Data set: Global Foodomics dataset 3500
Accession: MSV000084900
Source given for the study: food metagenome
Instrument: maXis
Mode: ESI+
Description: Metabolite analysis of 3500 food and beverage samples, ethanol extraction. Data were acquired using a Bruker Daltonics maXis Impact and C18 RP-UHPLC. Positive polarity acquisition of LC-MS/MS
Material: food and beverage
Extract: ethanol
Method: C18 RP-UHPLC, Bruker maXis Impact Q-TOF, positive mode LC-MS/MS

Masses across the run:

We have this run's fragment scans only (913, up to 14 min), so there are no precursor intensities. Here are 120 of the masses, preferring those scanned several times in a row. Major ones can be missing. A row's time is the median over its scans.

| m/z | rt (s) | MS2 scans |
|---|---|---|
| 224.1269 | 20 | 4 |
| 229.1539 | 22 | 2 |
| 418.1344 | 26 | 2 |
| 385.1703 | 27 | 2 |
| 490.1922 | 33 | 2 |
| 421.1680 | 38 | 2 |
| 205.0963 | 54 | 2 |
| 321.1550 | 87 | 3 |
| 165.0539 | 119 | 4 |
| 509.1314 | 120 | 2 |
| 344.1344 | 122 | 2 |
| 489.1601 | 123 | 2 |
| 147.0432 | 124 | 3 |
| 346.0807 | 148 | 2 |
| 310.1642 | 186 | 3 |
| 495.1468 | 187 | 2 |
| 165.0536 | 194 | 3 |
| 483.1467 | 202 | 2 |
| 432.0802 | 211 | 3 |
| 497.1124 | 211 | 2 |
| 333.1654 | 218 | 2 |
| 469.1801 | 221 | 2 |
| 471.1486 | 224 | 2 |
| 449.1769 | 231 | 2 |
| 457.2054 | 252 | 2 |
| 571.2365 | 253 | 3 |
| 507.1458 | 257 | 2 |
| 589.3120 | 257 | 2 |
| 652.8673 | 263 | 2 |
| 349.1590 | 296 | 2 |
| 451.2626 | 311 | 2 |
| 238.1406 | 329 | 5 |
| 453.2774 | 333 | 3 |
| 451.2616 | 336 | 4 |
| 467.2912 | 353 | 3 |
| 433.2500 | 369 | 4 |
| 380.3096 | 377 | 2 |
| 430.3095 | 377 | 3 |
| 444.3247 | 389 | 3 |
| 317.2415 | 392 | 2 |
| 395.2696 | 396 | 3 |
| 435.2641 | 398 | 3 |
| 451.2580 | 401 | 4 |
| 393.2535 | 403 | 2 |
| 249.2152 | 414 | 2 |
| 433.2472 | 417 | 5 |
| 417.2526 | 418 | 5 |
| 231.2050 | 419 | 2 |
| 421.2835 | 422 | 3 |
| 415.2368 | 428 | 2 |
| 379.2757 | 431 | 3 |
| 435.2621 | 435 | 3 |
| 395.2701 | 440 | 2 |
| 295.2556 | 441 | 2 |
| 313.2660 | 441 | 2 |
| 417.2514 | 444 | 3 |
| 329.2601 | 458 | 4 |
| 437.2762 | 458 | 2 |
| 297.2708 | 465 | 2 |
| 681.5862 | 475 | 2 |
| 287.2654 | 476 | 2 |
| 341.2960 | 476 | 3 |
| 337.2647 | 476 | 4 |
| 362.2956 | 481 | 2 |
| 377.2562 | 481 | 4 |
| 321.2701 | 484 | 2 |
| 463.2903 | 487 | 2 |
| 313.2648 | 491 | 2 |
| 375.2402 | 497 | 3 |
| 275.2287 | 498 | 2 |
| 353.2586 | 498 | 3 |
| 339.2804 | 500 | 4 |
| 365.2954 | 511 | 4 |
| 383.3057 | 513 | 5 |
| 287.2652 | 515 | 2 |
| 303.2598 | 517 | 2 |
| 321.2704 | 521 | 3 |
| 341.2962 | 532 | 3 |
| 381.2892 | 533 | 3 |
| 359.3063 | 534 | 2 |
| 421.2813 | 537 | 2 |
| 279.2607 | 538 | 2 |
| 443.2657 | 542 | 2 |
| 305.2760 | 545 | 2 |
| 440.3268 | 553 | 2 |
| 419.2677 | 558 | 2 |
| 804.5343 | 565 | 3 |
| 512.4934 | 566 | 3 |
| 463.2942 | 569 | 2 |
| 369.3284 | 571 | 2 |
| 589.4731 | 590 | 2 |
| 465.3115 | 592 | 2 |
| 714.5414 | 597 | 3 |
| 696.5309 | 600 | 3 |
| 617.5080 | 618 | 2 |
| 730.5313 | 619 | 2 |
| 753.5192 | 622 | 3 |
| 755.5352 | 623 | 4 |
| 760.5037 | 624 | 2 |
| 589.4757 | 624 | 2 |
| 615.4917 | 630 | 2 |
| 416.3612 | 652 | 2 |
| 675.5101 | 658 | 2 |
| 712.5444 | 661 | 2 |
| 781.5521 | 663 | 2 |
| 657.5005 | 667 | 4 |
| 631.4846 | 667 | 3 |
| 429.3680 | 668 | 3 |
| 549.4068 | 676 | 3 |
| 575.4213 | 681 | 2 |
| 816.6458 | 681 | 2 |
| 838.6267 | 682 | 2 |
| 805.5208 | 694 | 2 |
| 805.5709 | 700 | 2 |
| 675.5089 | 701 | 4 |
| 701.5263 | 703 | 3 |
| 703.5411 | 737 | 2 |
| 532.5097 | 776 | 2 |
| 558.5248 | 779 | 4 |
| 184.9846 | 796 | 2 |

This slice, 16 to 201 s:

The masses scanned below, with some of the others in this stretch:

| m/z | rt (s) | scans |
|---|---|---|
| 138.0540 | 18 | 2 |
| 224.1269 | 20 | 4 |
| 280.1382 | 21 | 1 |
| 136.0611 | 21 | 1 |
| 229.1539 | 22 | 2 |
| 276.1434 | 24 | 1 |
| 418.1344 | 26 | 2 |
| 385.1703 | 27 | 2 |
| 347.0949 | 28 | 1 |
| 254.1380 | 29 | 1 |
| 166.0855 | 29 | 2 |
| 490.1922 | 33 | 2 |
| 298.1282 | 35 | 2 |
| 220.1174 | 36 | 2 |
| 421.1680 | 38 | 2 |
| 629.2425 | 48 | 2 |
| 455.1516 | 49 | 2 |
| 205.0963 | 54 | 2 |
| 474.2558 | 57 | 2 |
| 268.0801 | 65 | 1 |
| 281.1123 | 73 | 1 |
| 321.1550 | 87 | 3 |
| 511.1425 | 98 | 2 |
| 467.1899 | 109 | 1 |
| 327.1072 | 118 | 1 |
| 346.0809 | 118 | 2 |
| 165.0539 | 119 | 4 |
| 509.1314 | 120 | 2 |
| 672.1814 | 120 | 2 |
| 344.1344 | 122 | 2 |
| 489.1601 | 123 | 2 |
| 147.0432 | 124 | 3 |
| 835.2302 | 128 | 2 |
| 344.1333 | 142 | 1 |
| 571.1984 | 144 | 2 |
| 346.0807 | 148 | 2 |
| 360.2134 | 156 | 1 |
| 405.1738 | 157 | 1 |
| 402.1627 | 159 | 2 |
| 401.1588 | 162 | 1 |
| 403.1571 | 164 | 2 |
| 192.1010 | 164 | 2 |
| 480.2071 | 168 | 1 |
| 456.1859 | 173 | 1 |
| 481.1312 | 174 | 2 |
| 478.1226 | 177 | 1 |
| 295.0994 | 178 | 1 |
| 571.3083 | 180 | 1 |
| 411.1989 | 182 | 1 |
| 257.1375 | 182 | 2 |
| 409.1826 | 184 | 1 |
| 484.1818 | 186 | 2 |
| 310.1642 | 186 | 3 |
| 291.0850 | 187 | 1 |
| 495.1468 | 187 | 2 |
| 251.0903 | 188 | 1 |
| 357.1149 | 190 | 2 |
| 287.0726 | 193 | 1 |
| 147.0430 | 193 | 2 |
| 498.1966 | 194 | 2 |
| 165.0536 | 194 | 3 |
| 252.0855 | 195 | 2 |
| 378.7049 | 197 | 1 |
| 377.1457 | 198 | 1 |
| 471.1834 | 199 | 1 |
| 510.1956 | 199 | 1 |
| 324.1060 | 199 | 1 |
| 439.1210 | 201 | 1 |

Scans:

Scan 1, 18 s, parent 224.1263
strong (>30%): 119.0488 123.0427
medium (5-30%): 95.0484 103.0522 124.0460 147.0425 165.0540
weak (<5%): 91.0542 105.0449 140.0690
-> [M]+ of C12H18NO3, probably tyrosine betaine, C[N+](C)(C)C(Cc1ccc(O)cc1)C(=O)O. Confidence 0.72.
Possible structures for C12H18NO3 [M]+ (probability): tyrosine betaine, C[N+](C)(C)C(Cc1ccc(O)cc1)C(=O)O 72%; not listed 28%
Peak assignments: 91.0542 C7H7+ benzyl/tropylium; 95.0484 C6H7O+ from *c1ccc(O)cc1; 119.0488 C8H7O+; 123.0427 C7H7O2+; 140.0690 C7H10NO2+ loss of C5H8O; 147.0425 C9H7O2+; 165.0540 C9H9O3+ from *C(Cc1ccc(O)cc1)C(=O)O

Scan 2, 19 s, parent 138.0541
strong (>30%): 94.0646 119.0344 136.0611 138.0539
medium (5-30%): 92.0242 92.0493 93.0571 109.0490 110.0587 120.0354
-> Ion formula C7H8NO2+; adduct and structure open.

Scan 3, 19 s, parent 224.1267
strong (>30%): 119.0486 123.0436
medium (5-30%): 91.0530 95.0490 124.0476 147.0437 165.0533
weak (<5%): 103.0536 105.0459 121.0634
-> [M]+ of C12H18NO3, probably tyrosine betaine, C[N+](C)(C)C(Cc1ccc(O)cc1)C(=O)O. Confidence 0.72.
Possible structures for C12H18NO3 [M]+ (probability): tyrosine betaine, C[N+](C)(C)C(Cc1ccc(O)cc1)C(=O)O 72%; not listed 28%
Peak assignments: 91.0530 C7H7+ benzyl/tropylium; 95.0490 C6H7O+ from *c1ccc(O)cc1; 119.0486 C8H7O+; 121.0634 C8H9O+; 123.0436 C7H7O2+; 147.0437 C9H7O2+; 165.0533 C9H9O3+ from *C(Cc1ccc(O)cc1)C(=O)O

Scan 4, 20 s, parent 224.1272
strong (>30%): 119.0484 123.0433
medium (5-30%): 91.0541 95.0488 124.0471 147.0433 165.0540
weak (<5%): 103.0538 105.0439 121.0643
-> [M]+ of C12H18NO3, probably tyrosine betaine, C[N+](C)(C)C(Cc1ccc(O)cc1)C(=O)O. Confidence 0.72.
Possible structures for C12H18NO3 [M]+ (probability): tyrosine betaine, C[N+](C)(C)C(Cc1ccc(O)cc1)C(=O)O 72%; not listed 28%
Peak assignments: 91.0541 C7H7+ benzyl/tropylium; 95.0488 C6H7O+ from *c1ccc(O)cc1; 119.0484 C8H7O+; 123.0433 C7H7O2+; 147.0433 C9H7O2+; 165.0540 C9H9O3+ from *C(Cc1ccc(O)cc1)C(=O)O

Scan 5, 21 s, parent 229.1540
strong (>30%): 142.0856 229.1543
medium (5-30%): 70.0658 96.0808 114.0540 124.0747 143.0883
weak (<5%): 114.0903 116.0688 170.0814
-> [M]+ of C11H21N2O3; best candidate, uncertain: Tmap, CC(C(=O)N1CCCC1C(=O)[O-])[N+](C)(C)C. Confidence 0.69.
Possible structures (probability): Tmap, CC(C(=O)N1CCCC1C(=O)[O-])[N+](C)(C)C as [M]+ 69%; C[N+](C)(C)CCC(=O)N1CCCC1C(=O)O as [M]+ (in silico) 3%; not listed 28%
Peak assignments: 96.0808 C6H10N+; 114.0540 C5H8NO2+; 124.0747 C7H10NO+; 142.0856 C7H12NO2+ loss of C4H9NO; 229.1543 precursor

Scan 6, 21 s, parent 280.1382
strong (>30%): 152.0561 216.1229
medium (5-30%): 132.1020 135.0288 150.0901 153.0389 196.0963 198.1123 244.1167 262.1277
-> Ion C11H22NO7+, likely [M+H]+ of C11H21NO7; structure open. This scan alone may not settle the call. Confidence 0.87.
Possible structures for C11H21NO7 [M+H]+ (probability): N-(1-Deoxy-1-fructosyl)valine, CC(C)C(NCC1(O)OC(CO)C(O)C1O)C(=O)O 7%; CC(C)C(NCC(=O)C(O)C(O)C(O)CO)C(=O)O 5%; N-(1-deoxy-fructopyranos-1-yl)-valine betaine, CC(C)C(NCC1(O)OCC(O)C(O)C1O)C(=O)O 5%; not listed 83%
Peak assignments: 132.1020 C6H14NO2+; 135.0288 C4H7O5+; 150.0901 C9H12NO+; 153.0389 C4H9O6+; 196.0963 C10H14NO3+; 198.1123 C10H16NO3+; 216.1229 C10H18NO4+ loss of CH2O2 + H2O; 244.1167 C11H18NO5+ loss of 2 H2O; 262.1277 C11H20NO6+ loss of H2O

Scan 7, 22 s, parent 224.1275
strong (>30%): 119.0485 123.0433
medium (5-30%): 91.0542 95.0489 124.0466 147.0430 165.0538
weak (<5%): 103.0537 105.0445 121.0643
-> [M]+ of C12H18NO3, probably tyrosine betaine, C[N+](C)(C)C(Cc1ccc(O)cc1)C(=O)O. Confidence 0.72.
Possible structures for C12H18NO3 [M]+ (probability): tyrosine betaine, C[N+](C)(C)C(Cc1ccc(O)cc1)C(=O)O 72%; not listed 28%
Peak assignments: 91.0542 C7H7+ benzyl/tropylium; 95.0489 C6H7O+ from *c1ccc(O)cc1; 119.0485 C8H7O+; 123.0433 C7H7O2+; 147.0430 C9H7O2+; 165.0538 C9H9O3+ from *C(Cc1ccc(O)cc1)C(=O)O

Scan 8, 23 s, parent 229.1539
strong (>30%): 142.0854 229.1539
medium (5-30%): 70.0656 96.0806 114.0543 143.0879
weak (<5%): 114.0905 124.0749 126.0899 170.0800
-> [M]+ of C11H21N2O3; best candidate, uncertain: Tmap, CC(C(=O)N1CCCC1C(=O)[O-])[N+](C)(C)C. Confidence 0.69.
Possible structures (probability): Tmap, CC(C(=O)N1CCCC1C(=O)[O-])[N+](C)(C)C as [M]+ 69%; C[N+](C)(C)CCC(=O)N1CCCC1C(=O)O as [M]+ (in silico) 3%; not listed 28%
Peak assignments: 70.0656 C4H8N+; 96.0806 C6H10N+; 114.0543 C5H8NO2+; 124.0749 C7H10NO+; 142.0854 C7H12NO2+ loss of C4H9NO; 170.0800 C8H12NO3+ loss of C3H9N; 229.1539 precursor

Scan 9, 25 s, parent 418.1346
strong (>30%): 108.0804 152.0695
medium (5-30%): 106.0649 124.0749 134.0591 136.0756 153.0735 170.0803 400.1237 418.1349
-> Likely Cc1ncc(COC2OC(COC(=O)CC(=O)O)C(O)C(O)C2O)c(CO)c1O or a close isomer (C17H23NO11, [M+H]+). Confidence 0.74. Likely class: Pyridines and derivatives.
Peak assignments: 106.0649 C7H8N+; 108.0804 C7H10N+; 124.0749 C7H10NO+; 134.0591 C8H8NO+; 136.0756 C8H10NO+; 152.0695 C8H10NO2+; 170.0803 C8H12NO3+; 400.1237 C17H22NO10+ loss of H2O; 418.1349 precursor

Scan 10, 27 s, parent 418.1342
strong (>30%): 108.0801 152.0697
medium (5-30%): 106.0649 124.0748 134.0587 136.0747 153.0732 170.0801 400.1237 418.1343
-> Likely Cc1ncc(COC2OC(COC(=O)CC(=O)O)C(O)C(O)C2O)c(CO)c1O or a close isomer (C17H23NO11, [M+H]+). Confidence 0.74. Likely class: Pyridines and derivatives.
Peak assignments: 106.0649 C7H8N+; 108.0801 C7H10N+; 124.0748 C7H10NO+; 134.0587 C8H8NO+; 136.0747 C8H10NO+; 152.0697 C8H10NO2+; 170.0801 C8H12NO3+; 400.1237 C17H22NO10+ loss of H2O; 418.1343 precursor

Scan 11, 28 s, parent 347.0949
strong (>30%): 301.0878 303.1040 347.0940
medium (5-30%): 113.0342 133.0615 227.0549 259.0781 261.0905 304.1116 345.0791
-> Tentative composition C12H20NaO10+. Confidence 0.73.
Possible structures for C12H20O10 [M+Na]+ (probability): CC(O)COC1OC(COC(=O)CC(=O)O)C(O)C(O)C1O (in silico) 13%; not listed 87%
Peak assignments: 133.0615 C7H10NaO+; 227.0549 C10H11O6+; 259.0781 C9H16NaO7+ loss of C3H4O3; 301.0878 C11H18NaO8+ loss of CH2O2; 303.1040 C11H20NaO8+ loss of CO2; 347.0940 precursor

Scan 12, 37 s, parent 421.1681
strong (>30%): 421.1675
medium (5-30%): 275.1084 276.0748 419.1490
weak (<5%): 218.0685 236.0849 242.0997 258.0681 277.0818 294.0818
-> Tentative composition C16H30NaO11+. This scan alone may not settle the call.

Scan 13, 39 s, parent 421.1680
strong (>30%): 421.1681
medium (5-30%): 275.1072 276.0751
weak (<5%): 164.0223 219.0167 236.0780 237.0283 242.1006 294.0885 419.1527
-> Tentative composition C16H30NaO11+. This scan alone may not settle the call.

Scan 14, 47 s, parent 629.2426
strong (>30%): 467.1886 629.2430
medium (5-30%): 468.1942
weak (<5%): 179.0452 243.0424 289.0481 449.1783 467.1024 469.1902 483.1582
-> Neutral losses: C6H10O5 to 467.1886. Tentative formulas, best first: C27H42NaO15+, score 0.65. If right, neutral C27H42O15, [M+Na]+.

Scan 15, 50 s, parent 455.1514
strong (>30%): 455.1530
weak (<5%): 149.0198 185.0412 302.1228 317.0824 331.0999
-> Tentative composition C19H28NaO11+. Confidence 0.51.
Possible structures for C19H28O11 [M+Na]+ (probability): COc1ccccc1OC1OC(COC2OC(C)C(O)C(O)C2O)C(O)C(O)C1O (in silico) 7%; COc1ccc(OC2OC(CO)C(O)C(O)C2OC2OC(C)C(O)C(O)C2O)cc1 3%; not listed 90%
Peak assignments: 149.0198 C6H6NaO3+; 185.0412 C6H10NaO5+; 317.0824 C11H18NaO9+; 455.1530 precursor

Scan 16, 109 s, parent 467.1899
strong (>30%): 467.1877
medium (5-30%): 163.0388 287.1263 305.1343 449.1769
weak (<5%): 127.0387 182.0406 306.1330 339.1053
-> Ion formula C21H32NaO10+; adduct and structure open. This scan alone may not settle the call. Confidence 0.91.
Peak assignments: 127.0387 C6H7O3+; 163.0388 C9H7O3+; 305.1343 C15H22NaO5+; 339.1053 C16H19O8+; 449.1769 C21H30NaO9+ loss of H2O; 467.1877 precursor

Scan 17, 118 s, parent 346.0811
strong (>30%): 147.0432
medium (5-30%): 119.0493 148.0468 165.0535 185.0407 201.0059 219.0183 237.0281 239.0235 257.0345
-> No confident match or formula.

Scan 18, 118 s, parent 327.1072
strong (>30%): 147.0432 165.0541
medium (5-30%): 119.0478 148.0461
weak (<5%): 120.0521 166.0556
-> Likely Coumaroyl Hexoside, O=C(C=Cc1ccc(O)cc1)OC1OC(CO)C(O)C(O)C1O or a close isomer (C15H18O8, [M+H]+). Confidence 0.80. Likely class: Cinnamic acids and derivatives.
Possible structures for C15H18O8 [M+H]+ (probability): Coumaroyl Hexoside, O=C(C=Cc1ccc(O)cc1)OC1OC(CO)C(O)C(O)C1O 16%; O=C(O)C=Cc1ccc(OC2OC(CO)C(O)C(O)C2O)cc1 7%; O=C(C=Cc1ccccc1O)OC1OC(CO)C(O)C(O)C1O 4%; O=C(C=Cc1ccc(O)cc1)OCC1OC(O)C(O)C(O)C1O 3%; O=c1ccc2c(o1)CC(OC1OC(CO)C(O)C(O)C1O)C=C2 3%; not listed 67%
Peak assignments: 119.0478 C8H7O+; 147.0432 C9H7O2+; 165.0541 C9H9O3+

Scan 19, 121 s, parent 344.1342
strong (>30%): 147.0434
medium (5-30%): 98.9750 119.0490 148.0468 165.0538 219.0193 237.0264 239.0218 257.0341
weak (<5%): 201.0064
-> Appears at about the same time as scan 18, and together they fit one molecule, C15H18O8, as [M+H]+ there and [M+NH4]+ here. So this ion is probably C15H22NO8+.
Peak assignments: 119.0490 C8H7O+; 147.0434 C9H7O2+; 165.0538 C9H9O3+

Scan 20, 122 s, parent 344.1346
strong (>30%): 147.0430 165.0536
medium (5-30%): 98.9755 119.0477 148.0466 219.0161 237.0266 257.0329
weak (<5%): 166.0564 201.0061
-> Elutes with scan 18, and the two masses fit one molecule, C15H18O8, as [M+H]+ there and [M+NH4]+ here. That would make the ion C15H22NO8+.
Peak assignments: 119.0477 C8H7O+; 147.0430 C9H7O2+; 165.0536 C9H9O3+

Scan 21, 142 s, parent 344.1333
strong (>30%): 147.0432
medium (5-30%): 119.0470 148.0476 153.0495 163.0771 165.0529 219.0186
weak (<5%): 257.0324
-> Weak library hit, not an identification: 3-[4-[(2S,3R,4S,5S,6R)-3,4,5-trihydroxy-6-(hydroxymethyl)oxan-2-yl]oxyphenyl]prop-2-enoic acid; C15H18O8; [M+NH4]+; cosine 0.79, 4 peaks.

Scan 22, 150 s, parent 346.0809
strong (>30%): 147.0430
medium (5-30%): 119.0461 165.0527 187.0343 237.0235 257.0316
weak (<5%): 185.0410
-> No confident match or formula.

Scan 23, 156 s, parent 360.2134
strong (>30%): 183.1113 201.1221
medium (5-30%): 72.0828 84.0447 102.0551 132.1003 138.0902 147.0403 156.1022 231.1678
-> [M+H]+ of C16H29N3O6; a weak lead is Glu-Val-Leu, CC(C)CC(NC(=O)C(NC(=O)C(N)CCC(=O)O)C(C)C)C(=O)O or something close to it. Confidence 0.52.
Possible structures for C16H29N3O6 [M+H]+ (probability): Glu-Val-Leu, CC(C)CC(NC(=O)C(NC(=O)C(N)CCC(=O)O)C(C)C)C(=O)O 32%; Glu-Val-Ile, CCC(C)C(NC(=O)C(NC(=O)C(N)CCC(=O)O)C(C)C)C(=O)O 11%; not listed 57%
Peak assignments: 84.0447 C4H6NO+; 102.0551 C4H8NO2+; 132.1003 C6H14NO2+; 138.0902 C8H12NO+; 183.1113 C9H15N2O2+; 201.1221 C9H17N2O3+; 231.1678 C11H23N2O3+

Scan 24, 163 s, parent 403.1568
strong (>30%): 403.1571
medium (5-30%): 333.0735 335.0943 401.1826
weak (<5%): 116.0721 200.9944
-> Tentative composition C16H28NaO10+. This scan alone may not settle the call.

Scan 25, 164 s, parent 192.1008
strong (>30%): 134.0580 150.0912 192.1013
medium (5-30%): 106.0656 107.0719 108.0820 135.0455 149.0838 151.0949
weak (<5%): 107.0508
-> Tentative composition C11H14NO2+. This scan alone may not settle the call.

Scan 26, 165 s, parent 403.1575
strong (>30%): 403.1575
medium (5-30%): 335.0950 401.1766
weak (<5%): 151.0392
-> Tentative composition C16H28NaO10+. This scan alone may not settle the call.

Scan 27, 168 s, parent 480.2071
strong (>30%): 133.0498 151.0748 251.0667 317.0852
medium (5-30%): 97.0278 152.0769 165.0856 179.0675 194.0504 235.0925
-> Ion C20H34NO12+, likely [M+NH4]+ of C20H30O12; structure open.

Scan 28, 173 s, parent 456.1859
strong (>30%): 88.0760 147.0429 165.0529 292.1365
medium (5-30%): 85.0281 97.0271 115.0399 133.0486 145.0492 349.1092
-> Tentative composition C21H30NO10+. Confidence 0.53.
Possible structures for C21H26O10 [M+NH4]+ (probability): O=C(C=Cc1ccc(O)cc1)OC1C(OC2CC=CC(O)C2O)OC(CO)C(O)C1O 10%; not listed 90%
Peak assignments: 85.0281 C4H5O2+; 88.0760 C4H10NO+; 97.0271 C5H5O2+; 133.0486 C5H9O4+; 145.0492 C6H9O4+; 147.0429 C9H7O2+; 165.0529 C9H9O3+; 292.1365 C12H22NO7+; 349.1092 C14H21O10+

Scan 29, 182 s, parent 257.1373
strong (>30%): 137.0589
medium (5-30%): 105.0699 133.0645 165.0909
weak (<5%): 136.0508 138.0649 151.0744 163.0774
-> [M+H]+ of C13H20O5; best candidate, uncertain: 2-[4-(3-Hydroxypropyl)-2-methoxyphenoxy]-1,3-propanediol, COc1cc(CCCO)ccc1OC(CO)CO. Confidence 0.64. Likely class: Phenol ethers.
Possible structures for C13H20O5 [M+H]+ (probability): 2-[4-(3-Hydroxypropyl)-2-methoxyphenoxy]-1,3-propanediol, COc1cc(CCCO)ccc1OC(CO)CO 64%; not listed 36%
Peak assignments: 105.0699 C8H9+; 133.0645 C9H9O+; 137.0589 C8H9O2+; 165.0909 C10H13O2+ loss of C3H8O3

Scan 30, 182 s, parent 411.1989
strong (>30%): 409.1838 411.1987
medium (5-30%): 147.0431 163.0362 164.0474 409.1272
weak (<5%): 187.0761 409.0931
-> Ion formula C19H32NaO8+; adduct and structure open. This scan alone may not settle the call.

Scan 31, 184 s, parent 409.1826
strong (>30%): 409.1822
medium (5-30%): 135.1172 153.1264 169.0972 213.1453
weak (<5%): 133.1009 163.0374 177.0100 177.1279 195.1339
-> Ion C19H30NaO8+, likely [M+Na]+ of C19H30O8; structure open. This scan alone may not settle the call. Confidence 0.77.
Possible structures for C19H30O8 [M+Na]+ (probability): Citroside A, CC(=O)C=C=C1C(C)(C)CC(O)CC1(C)OC1OC(CO)C(O)C(O)C1O 8%; CC(=O)C=C(O)C1=C(C)CC(OC2OC(CO)C(O)C(O)C2O)CC1(C)C 5%; not listed 87%
Peak assignments: 133.1009 C10H13+; 153.1264 C10H17O+; 163.0374 C9H7O3+; 195.1339 C10H20NaO2+; 213.1453 C10H22NaO3+; 409.1822 precursor

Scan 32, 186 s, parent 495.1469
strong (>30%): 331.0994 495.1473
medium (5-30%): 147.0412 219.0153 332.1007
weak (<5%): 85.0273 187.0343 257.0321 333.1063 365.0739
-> [M+Na]+ of C21H28O12; a weak lead is CC1OC(OCC2OC(OC(=O)C=Cc3ccc(O)cc3)C(O)C(O)C2O)C(O)C(O)C1O or something close to it. Confidence 0.51.
Possible structures for C21H28O12 [M+Na]+ (probability): CC1OC(OCC2OC(OC(=O)C=Cc3ccc(O)cc3)C(O)C(O)C2O)C(O)C(O)C1O 31%; not listed 69%
Peak assignments: 85.0273 C4H5O2+; 147.0412 C7H8NaO2+; 187.0343 C9H8NaO3+; 495.1473 precursor

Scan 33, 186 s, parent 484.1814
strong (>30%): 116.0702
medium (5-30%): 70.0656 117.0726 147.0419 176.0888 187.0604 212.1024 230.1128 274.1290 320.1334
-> Small ions: 116.0702 C5H10NO2+, 70.0656 C4H8N+.

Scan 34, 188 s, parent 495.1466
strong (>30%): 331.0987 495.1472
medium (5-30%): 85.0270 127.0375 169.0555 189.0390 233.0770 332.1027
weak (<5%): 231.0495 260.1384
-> Tentative composition C21H28NaO12+. Confidence 0.79.
Peak assignments: 85.0270 C4H5O2+; 127.0375 C6H7O3+; 189.0390 C7H9O6+; 231.0495 C9H11O7+; 233.0770 C11H14NaO4+; 495.1472 precursor

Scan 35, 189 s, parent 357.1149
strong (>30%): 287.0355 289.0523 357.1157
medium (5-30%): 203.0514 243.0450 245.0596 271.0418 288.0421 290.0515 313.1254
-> Ion C14H22NaO9+, likely [M+Na]+ of C14H22O9; structure open. Confidence 0.85.
Possible structures for C14H22O9 [M+Na]+ (probability): C=CC(C)(C)OC1OC(COC(=O)CC(=O)O)C(O)C(O)C1O (in silico) 9%; CC(C)=CCOC1OC(COC(=O)CC(=O)O)C(O)C(O)C1O (in silico) 3%; not listed 88%
Peak assignments: 203.0514 C6H12NaO6+; 243.0450 C8H12NaO7+; 287.0355 C9H12NaO9+ loss of C5H10; 289.0523 C9H14NaO9+ loss of C5H8; 313.1254 C13H22NaO7+ loss of CO2; 357.1157 precursor

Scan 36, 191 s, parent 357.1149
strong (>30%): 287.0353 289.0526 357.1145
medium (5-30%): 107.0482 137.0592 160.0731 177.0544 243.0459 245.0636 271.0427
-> Ion C14H22NaO9+, likely [M+Na]+ of C14H22O9; structure open.

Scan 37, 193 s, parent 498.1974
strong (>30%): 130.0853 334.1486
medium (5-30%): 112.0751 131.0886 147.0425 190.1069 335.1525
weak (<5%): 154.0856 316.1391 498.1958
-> Ion C23H32NO11+, likely [M+H]+ of C23H31NO11; structure open. Confidence 0.75.
Peak assignments: 112.0751 C6H10NO+; 130.0853 C6H12NO2+; 147.0425 C9H7O2+; 190.1069 C8H16NO4+; 316.1391 C14H22NO7+; 334.1486 C14H24NO8+; 498.1958 precursor

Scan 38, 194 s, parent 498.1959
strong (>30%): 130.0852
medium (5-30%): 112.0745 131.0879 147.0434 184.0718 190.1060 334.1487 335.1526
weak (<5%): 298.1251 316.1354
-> Ion C23H32NO11+, likely [M+H]+ of C23H31NO11; structure open. Confidence 0.74.
Peak assignments: 112.0745 C6H10NO+; 130.0852 C6H12NO2+; 147.0434 C9H7O2+; 190.1060 C8H16NO4+; 334.1487 C14H24NO8+

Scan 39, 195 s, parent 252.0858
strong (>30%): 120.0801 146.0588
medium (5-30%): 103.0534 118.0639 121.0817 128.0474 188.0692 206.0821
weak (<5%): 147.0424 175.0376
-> [M+H]+ of C12H13NO5; best candidate, uncertain: n-carboxyacetyl-d-phenylalanine, O=C(O)CC(=O)NC(Cc1ccccc1)C(=O)O. Confidence 0.52.
Possible structures for C12H13NO5 [M+H]+ (probability): n-carboxyacetyl-d-phenylalanine, O=C(O)CC(=O)NC(Cc1ccccc1)C(=O)O 52%; not listed 48%
Peak assignments: 103.0534 C8H7+; 118.0639 C8H8N+; 120.0801 C8H10N+; 146.0588 C9H8NO+; 147.0424 C9H7O2+; 188.0692 C11H10NO2+ loss of CH2O2 + H2O

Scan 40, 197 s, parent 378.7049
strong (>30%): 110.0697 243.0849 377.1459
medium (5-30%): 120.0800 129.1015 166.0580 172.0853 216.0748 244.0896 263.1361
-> Small ions: 172.0853 C10H10N3+, 120.0800 C8H10N+, 110.0697 C5H8N3+.

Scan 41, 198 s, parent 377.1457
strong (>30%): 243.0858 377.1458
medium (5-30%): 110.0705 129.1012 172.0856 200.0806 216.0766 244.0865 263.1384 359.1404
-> [M+H]+ of C17H20N4O6; best candidate, uncertain: Riboflavin, Cc1cc2nc3c(=O)[nH]c(=O)nc-3n(CC(O)C(O)C(O)CO)c2cc1C. Confidence 0.67. Likely class: Pteridines and derivatives.
Possible structures for C17H20N4O6 [M+H]+ (probability): Riboflavin, Cc1cc2nc3c(=O)[nH]c(=O)nc-3n(CC(O)C(O)C(O)CO)c2cc1C 67%; Cc1cc2nc3[nH]c(=O)n(CC(O)C(O)C(O)CO)c(=O)c3nc2cc1C 10%; Cc1cc2nc(-c3nnco3)c(=O)n(CC(O)C(O)C(O)CO)c2cc1C 7%; Cc1cccc2c1nc1c(=O)n(C)c(=O)nc-1n2CC(O)C(O)C(O)CO 4%; not listed 12%
Peak assignments: 110.0705 C5H8N3+; 129.1012 C6H13N2O+; 172.0856 C10H10N3+; 200.0806 C11H10N3O+; 263.1384 C14H19N2O3+; 377.1458 precursor

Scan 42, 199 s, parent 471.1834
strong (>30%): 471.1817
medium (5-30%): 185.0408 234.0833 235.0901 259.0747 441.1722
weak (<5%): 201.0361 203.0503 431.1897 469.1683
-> Ion C20H32NaO11+, likely [M+Na]+ of C20H32O11; structure open.

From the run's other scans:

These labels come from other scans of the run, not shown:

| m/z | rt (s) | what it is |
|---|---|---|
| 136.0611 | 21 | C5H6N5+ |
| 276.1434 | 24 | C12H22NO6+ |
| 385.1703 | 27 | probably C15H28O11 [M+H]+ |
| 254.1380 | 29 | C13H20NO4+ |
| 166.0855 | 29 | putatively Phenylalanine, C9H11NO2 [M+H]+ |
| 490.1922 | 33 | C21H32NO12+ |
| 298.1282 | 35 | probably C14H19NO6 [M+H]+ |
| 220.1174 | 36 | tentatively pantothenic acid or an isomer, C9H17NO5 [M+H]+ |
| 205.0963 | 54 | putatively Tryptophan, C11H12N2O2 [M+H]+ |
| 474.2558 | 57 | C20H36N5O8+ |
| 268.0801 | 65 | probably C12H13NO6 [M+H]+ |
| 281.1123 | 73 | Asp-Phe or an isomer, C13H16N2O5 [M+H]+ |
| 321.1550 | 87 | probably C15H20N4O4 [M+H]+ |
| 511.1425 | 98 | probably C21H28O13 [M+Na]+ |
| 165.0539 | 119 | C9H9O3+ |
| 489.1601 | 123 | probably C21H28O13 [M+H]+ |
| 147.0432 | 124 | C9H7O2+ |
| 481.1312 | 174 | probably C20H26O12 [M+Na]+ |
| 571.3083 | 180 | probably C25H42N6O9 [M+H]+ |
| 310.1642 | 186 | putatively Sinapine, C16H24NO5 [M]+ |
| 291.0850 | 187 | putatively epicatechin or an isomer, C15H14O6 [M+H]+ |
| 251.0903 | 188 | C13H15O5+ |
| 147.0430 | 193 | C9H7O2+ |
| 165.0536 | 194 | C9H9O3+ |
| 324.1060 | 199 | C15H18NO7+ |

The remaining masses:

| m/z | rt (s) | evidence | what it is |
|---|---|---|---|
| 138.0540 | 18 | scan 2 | probably C7H8NO2+ |
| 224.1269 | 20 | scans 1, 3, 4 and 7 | likely tyrosine betaine, C12H18NO3 [M]+ |
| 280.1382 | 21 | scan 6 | probably C11H21NO7 [M+H]+ |
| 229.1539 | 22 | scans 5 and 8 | tentatively Tmap, C11H21N2O3 [M]+ |
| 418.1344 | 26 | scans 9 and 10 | likely Cc1ncc(COC2OC(COC(=O)CC(=O)O)C(O)C(O)C2O)c(CO)c1O or an isomer, C17H23NO11 [M+H]+ |
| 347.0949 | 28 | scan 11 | tentatively C12H20NaO10+ |
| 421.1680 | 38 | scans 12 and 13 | tentatively C16H30NaO11+ |
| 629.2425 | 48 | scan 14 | unlabelled |
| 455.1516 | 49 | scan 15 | tentatively C19H28NaO11+ |
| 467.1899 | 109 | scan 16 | probably C21H32NaO10+ |
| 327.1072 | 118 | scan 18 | likely Coumaroyl Hexoside or an isomer, C15H18O8 [M+H]+ |
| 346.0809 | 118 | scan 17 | unlabelled |
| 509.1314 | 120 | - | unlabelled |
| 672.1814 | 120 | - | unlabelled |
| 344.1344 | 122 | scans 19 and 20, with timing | probably [M+NH4]+ of the molecule that gives 327.1072 (likely Coumaroyl Hexoside or an isomer) |
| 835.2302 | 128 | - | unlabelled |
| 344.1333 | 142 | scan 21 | unlabelled |
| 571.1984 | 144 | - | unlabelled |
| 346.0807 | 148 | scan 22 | unlabelled |
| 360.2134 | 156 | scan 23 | tentatively Glu-Val-Leu or an isomer, C16H29N3O6 [M+H]+ |
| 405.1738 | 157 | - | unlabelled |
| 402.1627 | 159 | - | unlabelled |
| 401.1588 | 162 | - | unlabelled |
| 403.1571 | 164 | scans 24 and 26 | tentatively C16H28NaO10+ |
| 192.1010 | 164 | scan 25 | tentatively C11H14NO2+ |
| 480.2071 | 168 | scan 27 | probably C20H30O12 [M+NH4]+ |
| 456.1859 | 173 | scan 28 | tentatively C21H30NO10+ |
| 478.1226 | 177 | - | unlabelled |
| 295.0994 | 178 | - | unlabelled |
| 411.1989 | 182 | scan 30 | probably C19H32NaO8+ |
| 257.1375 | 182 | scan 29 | tentatively 2-[4-(3-Hydroxypropyl)-2-methoxyphenoxy]-1,3-propanediol, C13H20O5 [M+H]+ |
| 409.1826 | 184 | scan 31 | probably C19H30O8 [M+Na]+ |
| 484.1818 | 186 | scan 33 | unlabelled |
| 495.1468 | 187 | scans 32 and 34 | tentatively CC1OC(OCC2OC(OC(=O)C=Cc3ccc(O)cc3)C(O)C(O)C2O)C(O)C(O)C1O or an isomer, C21H28O12 [M+Na]+ |
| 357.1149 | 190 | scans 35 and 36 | probably C14H22O9 [M+Na]+ |
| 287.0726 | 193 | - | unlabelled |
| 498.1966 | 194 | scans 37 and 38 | probably C23H31NO11 [M+H]+ |
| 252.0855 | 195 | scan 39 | tentatively n-carboxyacetyl-d-phenylalanine, C12H13NO5 [M+H]+ |
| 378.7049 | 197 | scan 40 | unlabelled |
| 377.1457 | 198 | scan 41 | tentatively Riboflavin, C17H20N4O6 [M+H]+ |
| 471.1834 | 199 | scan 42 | probably C20H32O11 [M+Na]+ |
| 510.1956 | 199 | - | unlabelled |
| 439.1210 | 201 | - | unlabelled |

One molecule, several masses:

- At 118 s, 2 masses probably come from one molecule, likely Coumaroyl Hexoside or an isomer (C15H18O8): 327.1072 [M+H]+ and 344.1344 [M+NH4]+.